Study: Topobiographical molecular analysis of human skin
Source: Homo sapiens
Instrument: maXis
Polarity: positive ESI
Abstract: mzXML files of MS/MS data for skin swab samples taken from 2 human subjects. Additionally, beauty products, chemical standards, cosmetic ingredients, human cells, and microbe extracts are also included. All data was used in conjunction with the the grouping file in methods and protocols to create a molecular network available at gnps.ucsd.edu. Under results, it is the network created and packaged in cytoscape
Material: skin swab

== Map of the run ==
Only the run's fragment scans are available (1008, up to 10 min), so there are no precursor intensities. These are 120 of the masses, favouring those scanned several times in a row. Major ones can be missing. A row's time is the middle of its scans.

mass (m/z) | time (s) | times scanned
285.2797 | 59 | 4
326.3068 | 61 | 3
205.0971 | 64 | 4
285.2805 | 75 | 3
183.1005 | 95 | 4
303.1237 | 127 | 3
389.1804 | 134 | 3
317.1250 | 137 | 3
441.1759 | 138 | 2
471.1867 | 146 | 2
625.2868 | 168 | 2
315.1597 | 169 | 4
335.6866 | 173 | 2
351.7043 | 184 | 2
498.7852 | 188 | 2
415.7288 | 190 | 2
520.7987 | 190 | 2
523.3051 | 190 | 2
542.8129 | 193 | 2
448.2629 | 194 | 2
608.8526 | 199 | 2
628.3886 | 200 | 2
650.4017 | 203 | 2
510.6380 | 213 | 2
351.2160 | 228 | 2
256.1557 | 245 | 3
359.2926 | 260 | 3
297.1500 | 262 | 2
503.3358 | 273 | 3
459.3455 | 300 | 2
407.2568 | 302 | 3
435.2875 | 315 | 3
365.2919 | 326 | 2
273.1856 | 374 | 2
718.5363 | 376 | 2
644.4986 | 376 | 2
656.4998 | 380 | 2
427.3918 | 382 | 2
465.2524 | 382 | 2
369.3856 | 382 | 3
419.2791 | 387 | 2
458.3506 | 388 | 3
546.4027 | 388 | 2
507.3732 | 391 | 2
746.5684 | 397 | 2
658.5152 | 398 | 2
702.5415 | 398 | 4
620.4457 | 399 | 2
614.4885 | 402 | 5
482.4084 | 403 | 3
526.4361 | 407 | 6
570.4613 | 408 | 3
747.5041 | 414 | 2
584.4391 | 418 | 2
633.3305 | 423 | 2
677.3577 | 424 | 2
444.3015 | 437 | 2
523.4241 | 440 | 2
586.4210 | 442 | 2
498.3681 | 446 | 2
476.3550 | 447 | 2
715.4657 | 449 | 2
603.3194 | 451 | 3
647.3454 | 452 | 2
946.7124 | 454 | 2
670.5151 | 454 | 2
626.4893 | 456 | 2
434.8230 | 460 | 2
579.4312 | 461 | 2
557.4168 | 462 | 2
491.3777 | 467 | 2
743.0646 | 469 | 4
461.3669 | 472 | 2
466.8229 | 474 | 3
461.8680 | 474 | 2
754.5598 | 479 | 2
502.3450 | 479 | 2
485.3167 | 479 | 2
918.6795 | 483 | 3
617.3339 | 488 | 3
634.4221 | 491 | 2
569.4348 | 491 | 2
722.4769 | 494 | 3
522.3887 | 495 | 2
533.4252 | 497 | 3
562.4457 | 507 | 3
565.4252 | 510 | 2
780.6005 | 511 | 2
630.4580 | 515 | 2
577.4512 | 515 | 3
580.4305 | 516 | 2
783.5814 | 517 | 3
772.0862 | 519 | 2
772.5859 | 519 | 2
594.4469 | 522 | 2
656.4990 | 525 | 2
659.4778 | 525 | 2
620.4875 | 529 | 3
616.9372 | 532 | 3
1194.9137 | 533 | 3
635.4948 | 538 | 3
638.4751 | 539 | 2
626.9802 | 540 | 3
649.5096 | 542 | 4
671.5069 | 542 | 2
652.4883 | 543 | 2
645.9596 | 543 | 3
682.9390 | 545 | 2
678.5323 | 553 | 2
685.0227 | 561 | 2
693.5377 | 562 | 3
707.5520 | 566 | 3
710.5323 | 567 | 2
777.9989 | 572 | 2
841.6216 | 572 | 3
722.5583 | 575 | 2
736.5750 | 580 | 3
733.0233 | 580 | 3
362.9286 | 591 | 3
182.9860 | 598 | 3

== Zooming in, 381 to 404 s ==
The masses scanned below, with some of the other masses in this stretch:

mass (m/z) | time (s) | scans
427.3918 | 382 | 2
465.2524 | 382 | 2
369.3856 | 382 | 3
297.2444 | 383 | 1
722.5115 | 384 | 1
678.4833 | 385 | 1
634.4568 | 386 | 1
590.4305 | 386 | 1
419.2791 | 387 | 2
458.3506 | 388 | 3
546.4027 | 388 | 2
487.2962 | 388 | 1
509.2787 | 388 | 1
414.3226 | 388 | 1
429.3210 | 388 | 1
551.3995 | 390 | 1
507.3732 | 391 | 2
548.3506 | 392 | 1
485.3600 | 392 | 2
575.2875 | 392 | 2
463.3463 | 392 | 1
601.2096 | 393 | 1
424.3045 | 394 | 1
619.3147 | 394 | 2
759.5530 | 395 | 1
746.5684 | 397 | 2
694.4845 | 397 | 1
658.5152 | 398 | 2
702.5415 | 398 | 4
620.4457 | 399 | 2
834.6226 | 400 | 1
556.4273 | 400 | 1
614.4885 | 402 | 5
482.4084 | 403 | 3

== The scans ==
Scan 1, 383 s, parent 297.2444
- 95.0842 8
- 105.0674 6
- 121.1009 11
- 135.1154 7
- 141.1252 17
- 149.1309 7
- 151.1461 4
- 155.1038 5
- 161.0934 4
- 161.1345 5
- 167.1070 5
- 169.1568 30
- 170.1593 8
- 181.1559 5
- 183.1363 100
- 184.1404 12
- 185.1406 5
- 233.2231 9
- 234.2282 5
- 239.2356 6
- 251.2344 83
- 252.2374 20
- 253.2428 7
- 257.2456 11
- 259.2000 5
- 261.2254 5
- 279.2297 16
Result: Ion C18H33O3+, likely [M+H]+ of C18H32O3; structure open. (p = 0.71).
Peak formulas, by exact mass: 279.2297: C18H31O2+ (H2O lost) | 251.2344: C17H31O+ (CH2O2 lost) | 239.2356: C16H31O+ (C2H2O2 lost) | 233.2231: C17H29+ (CH2O2 + H2O lost) | 183.1363: C11H19O2+ | 181.1559: C12H21O+ | 169.1568: C11H21O+ | 167.1070: C10H15O2+ | 161.0934: C11H13O+ | 151.1461: C11H19+ | 149.1309: C11H17+ | 141.1252: C9H17O+ | 135.1154: C10H15+ | 121.1009: C9H13+ | 95.0842: C7H11+

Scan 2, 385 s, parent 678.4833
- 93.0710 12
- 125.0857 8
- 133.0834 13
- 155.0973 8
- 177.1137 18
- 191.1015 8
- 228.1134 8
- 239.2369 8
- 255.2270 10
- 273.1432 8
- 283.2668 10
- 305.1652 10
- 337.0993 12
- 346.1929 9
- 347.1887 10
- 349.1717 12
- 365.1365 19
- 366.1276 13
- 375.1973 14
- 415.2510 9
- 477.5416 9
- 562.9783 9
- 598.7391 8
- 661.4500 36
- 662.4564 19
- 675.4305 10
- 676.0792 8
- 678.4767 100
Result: Best ion formula, uncertain: C35H68NO11+. A better scan would help confirm this. (p = 0.72).
Peak formulas, by exact mass: 678.4767: C35H68NO11+ (precursor) | 661.4500: C35H65O11+ (NH3 lost) | 415.2510: C18H39O10+ | 375.1973: C18H31O8+ | 239.2369: C16H31O+ | 133.0834: C6H13O3+ | 93.0710: C7H9+

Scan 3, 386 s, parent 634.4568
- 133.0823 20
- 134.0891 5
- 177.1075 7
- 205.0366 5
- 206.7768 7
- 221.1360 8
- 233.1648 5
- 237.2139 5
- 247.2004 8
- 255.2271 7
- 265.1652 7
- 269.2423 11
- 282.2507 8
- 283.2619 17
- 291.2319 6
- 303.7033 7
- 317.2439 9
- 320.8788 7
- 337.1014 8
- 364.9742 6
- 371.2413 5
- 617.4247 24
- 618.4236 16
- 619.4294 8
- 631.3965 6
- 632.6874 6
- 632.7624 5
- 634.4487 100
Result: Best ion formula, uncertain: C33H64NO10+. A better scan would help confirm this. (p = 0.83).
Peak formulas, by exact mass: 634.4487: C33H64NO10+ (precursor) | 618.4236: C32H60NO10+ (CH4 lost) | 617.4247: C33H61O10+ (NH3 lost) | 371.2413: C20H35O6+ | 317.2439: C21H33O2+ | 291.2319: C19H31O2+ | 283.2619: C18H35O2+ | 221.1360: C10H21O5+

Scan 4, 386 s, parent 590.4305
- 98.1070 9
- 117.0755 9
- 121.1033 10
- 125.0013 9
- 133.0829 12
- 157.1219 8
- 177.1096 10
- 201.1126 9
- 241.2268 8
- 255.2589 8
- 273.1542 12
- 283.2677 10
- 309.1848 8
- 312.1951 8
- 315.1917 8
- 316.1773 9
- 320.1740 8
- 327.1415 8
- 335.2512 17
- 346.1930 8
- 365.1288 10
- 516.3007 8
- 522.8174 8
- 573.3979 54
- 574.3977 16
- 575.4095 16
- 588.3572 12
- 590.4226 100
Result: The ion is C31H60NO9+. A better scan would help confirm this.

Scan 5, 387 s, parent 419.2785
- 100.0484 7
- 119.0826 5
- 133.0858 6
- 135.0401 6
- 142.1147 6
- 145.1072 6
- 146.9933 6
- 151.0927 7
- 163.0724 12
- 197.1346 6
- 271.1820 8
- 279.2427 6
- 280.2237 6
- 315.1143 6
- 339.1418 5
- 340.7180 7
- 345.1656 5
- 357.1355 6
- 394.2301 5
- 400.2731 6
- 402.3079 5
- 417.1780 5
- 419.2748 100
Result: Best ion formula, uncertain: C23H40NaO5+. This ion alone may not settle the call.

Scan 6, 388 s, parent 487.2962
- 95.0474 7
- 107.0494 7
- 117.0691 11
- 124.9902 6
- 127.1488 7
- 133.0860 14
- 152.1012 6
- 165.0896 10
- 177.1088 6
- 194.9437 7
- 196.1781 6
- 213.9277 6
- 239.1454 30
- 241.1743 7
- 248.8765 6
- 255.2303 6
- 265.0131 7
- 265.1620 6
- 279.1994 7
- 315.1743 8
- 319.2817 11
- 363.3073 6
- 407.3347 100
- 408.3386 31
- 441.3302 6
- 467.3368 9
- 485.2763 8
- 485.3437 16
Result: Tentatively C12-alkyl-5-ethoxy-sulfate, CCCCCCCCCCCCOCCOCCOCCOCCOCCOS(=O)(=O)O or a related isomer (C22H46O9S, [M+H]+). (p = 0.67). Likely class: Organic sulfuric acids and derivatives. A better scan would help confirm this.
Peak formulas, by exact mass: 407.3347: C22H47O6+ (SO3 lost) | 363.3073: C20H43O5+ | 319.2817: C18H39O4+ | 279.1994: C14H31O3S+ | 255.2303: C16H31O2+ | 165.0896: C10H13O2+ | 133.0860: C6H13O3+ | 127.1488: C9H19+ | 124.9902: C2H5O4S+ | 117.0691: C9H9+ | 107.0494: C7H7O+ | 95.0474: C6H7O+

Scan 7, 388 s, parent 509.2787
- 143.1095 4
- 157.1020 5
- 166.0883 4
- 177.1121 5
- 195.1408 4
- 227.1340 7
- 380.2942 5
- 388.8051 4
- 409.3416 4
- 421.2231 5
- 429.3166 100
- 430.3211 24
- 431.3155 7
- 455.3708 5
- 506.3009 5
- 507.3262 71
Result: Appears at about the same time as scan 6, and the two masses fit one molecule, C22H46O9S, as [M+H]+ there and [M+Na]+ here. So this ion is probably C22H46NaO9S+.
Possible structures for C22H46O9S [M+Na]+ (probability): 47% C12-alkyl-5-ethoxy-sulfate, CCCCCCCCCCCCOCCOCCOCCOCCOCCOS(=O)(=O)O | 53% other
Peak formulas, by exact mass: 429.3166: C22H46NaO6+ (SO3 lost) | 177.1121: C8H17O4+

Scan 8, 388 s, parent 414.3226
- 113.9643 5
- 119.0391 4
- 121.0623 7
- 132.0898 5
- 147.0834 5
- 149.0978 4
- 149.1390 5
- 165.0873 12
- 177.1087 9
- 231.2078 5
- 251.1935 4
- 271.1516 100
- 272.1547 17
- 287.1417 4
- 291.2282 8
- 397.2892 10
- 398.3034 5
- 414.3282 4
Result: Best ion formula, uncertain: C23H44NO5+. A better scan would help confirm this. (p = 0.77).
Peak formulas, by exact mass: 397.2892: C23H41O5+ (NH3 lost) | 271.1516: C14H23O5+ | 121.0623: C8H9O+

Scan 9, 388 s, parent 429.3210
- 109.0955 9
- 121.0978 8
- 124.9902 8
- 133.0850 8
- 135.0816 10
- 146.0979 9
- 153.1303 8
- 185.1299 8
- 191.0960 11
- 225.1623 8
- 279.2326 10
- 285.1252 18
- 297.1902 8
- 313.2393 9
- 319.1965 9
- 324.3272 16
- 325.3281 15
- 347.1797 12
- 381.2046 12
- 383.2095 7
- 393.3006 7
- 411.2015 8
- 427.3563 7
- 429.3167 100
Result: Best ion formula, uncertain: C22H46NaO6+. This ion alone may not settle the call.

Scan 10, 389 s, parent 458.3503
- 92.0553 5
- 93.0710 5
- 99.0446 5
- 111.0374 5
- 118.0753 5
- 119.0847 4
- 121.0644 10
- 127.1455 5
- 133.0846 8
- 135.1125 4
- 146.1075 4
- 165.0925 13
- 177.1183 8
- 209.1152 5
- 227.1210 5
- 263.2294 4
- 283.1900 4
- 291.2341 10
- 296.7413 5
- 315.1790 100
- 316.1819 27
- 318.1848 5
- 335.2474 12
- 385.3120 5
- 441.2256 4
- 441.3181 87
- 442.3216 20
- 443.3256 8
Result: Tentatively CCCCCCC(C)(C)c1ccc(OCCOCCOCCOCCOCCO)cc1 or a related isomer (C25H44O6, [M+NH4]+). (p = 0.50). Likely class: Benzene and substituted derivatives.
Possible structures for C25H44O6 [M+NH4]+ (probability): 42% CCCCCCC(C)(C)c1ccc(OCCOCCOCCOCCOCCO)cc1 | 6% CCCCCCCCCc1ccc(OCCOCCOCCOCCOCCO)cc1 | 4% CCCCCC(C)(CC)c1ccc(OCCOCCOCCOCCOCCO)cc1 | 48% other
Peak formulas, by exact mass: 441.3181: C25H45O6+ (NH3 lost) | 315.1790: C16H27O6+ | 283.1900: C16H27O4+ | 209.1152: C12H17O3+ | 127.1455: C9H19+ | 121.0644: C8H9O+ | 119.0847: C9H11+ | 99.0446: C5H7O2+ | 93.0710: C7H9+

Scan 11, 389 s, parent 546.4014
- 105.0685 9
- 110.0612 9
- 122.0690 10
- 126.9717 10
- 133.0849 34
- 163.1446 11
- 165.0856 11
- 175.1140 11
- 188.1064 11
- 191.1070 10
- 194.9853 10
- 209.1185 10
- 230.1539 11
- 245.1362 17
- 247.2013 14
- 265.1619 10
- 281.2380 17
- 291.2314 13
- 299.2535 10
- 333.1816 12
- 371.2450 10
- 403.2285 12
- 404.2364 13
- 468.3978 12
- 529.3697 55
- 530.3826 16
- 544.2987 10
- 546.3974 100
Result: Best ion formula, uncertain: C29H56NO8+. A better scan would help confirm this. (p = 0.76).
Peak formulas, by exact mass: 546.3974: C29H56NO8+ (precursor) | 529.3697: C29H53O8+ (NH3 lost) | 468.3978: C28H54NO4+ (CH2O4 lost) | 403.2285: C20H35O8+ | 371.2450: C20H35O6+ | 299.2535: C18H35O3+ | 291.2314: C19H31O2+ | 265.1619: C12H25O6+ | 245.1362: C12H21O5+ | 230.1539: C15H20NO+ | 191.1070: C12H15O2+ | 188.1064: C12H14NO+ | 105.0685: C8H9+

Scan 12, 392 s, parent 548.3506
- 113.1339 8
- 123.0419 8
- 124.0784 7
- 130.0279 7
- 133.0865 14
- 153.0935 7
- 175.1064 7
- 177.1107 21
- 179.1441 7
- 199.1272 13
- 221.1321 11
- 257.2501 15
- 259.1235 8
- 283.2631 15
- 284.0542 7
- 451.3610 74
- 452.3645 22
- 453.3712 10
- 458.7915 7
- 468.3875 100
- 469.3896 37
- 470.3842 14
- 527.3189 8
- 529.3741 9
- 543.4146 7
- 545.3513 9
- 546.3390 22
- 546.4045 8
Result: Best ion formula, uncertain: C24H54NO10S+. A better scan would help confirm this.

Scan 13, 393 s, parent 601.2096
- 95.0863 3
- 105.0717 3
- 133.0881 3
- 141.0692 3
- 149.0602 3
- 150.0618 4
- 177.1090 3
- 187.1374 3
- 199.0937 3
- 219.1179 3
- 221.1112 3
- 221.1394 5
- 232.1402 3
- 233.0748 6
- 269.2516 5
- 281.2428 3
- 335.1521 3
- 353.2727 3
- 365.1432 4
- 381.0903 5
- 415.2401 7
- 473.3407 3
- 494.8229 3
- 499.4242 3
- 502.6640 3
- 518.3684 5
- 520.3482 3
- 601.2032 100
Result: Best ion formula, uncertain: C32H34NaO10+. This ion alone may not settle the call.

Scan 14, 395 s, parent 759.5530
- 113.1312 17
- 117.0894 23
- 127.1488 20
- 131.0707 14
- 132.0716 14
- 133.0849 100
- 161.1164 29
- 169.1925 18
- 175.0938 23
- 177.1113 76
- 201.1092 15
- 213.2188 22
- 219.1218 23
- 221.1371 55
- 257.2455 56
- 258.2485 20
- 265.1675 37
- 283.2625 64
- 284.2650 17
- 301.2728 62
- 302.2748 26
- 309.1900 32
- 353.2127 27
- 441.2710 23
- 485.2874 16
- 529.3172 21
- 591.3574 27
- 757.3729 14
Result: Best ion formula, uncertain: C38H79O14+. A better scan would help confirm this. (p = 0.71).
Possible structures for C38H78O14 [M+H]+ (probability): 24% CCCCCCCCCCCCOCCOCCOCCOCCOCCOCCOCCOCCOCCOCCOCCOCCOCCO | 76% other
Peak formulas, by exact mass: 591.3574: C26H55O14+ | 529.3172: C24H49O12+ | 485.2874: C22H45O11+ | 441.2710: C20H41O10+ | 309.1900: C14H29O7+ | 301.2728: C18H37O3+ | 283.2625: C18H35O2+ | 257.2455: C16H33O2+ | 221.1371: C10H21O5+ | 219.1218: C10H19O5+ | 213.2188: C14H29O+ | 201.1092: C10H17O4+ | 177.1113: C8H17O4+ | 175.0938: C8H15O4+ | 169.1925: C12H25+ | 161.1164: C8H17O3+ | 133.0849: C6H13O3+ | 131.0707: C6H11O3+ | 127.1488: C9H19+ | 117.0894: C6H13O2+ | 113.1312: C8H17+

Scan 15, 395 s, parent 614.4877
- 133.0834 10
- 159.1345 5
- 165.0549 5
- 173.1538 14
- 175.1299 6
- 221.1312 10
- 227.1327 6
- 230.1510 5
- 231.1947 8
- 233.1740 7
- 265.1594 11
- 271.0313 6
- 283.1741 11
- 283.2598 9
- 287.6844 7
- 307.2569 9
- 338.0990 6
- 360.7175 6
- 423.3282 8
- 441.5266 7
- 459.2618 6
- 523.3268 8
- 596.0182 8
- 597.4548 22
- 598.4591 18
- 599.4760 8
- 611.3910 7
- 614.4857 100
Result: Best ion formula, uncertain: C31H68NO10+. A better scan would help confirm this.

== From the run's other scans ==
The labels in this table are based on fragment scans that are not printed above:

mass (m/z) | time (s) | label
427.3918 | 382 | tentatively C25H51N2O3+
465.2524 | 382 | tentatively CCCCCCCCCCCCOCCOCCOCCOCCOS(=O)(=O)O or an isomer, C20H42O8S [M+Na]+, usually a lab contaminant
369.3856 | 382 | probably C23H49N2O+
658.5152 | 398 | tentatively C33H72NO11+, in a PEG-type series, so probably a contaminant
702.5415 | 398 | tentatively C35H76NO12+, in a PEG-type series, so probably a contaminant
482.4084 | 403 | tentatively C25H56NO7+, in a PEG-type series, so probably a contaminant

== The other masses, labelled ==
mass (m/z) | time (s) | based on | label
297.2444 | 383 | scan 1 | probably C18H32O3 [M+H]+
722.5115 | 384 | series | probably an ethoxylated polymer, one of a series 44.026 Da apart in neutral mass
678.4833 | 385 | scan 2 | tentatively C35H68NO11+, in a PEG-type series, so probably a contaminant
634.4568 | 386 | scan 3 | tentatively C33H64NO10+, in a PEG-type series, so probably a contaminant
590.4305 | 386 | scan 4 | probably C31H60NO9+, in a PEG-type series, so probably a contaminant
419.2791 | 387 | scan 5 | tentatively C23H40NaO5+
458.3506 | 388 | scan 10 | tentatively CCCCCCC(C)(C)c1ccc(OCCOCCOCCOCCOCCO)cc1 or an isomer, C25H44O6 [M+NH4]+, usually a lab contaminant
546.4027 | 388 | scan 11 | tentatively C29H56NO8+, in a PEG-type series, so probably a contaminant
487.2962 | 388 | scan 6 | tentatively C12-alkyl-5-ethoxy-sulfate or an isomer, C22H46O9S [M+H]+, usually a lab contaminant
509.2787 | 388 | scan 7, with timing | probably [M+Na]+ of the molecule that gives 487.2962 (tentatively C12-alkyl-5-ethoxy-sulfate or an isomer), usually a lab contaminant
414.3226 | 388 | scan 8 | tentatively C23H44NO5+
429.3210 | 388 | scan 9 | tentatively C22H46NaO6+
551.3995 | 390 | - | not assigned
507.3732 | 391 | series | probably an ethoxylated polymer, one of a series 44.026 Da apart in neutral mass
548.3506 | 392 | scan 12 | tentatively C24H54NO10S+
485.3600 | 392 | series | probably an ethoxylated polymer, one of a series 44.026 Da apart in neutral mass
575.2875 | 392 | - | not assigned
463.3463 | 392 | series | probably an ethoxylated polymer, one of a series 44.026 Da apart in neutral mass
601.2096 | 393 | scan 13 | tentatively C32H34NaO10+
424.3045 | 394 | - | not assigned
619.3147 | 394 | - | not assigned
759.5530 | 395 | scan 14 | tentatively C38H79O14+
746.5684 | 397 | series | probably an ethoxylated polymer, one of a series 44.026 Da apart in neutral mass
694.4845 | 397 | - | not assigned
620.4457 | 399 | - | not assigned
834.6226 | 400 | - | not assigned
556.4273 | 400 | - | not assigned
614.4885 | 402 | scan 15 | tentatively C31H68NO10+, in a PEG-type series, so probably a contaminant

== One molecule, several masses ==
- At 388 s, 2 masses probably come from one molecule, tentatively C12-alkyl-5-ethoxy-sulfate or an isomer (C22H46O9S), usually a lab contaminant: 487.2962 [M+H]+ and 509.2787 [M+Na]+.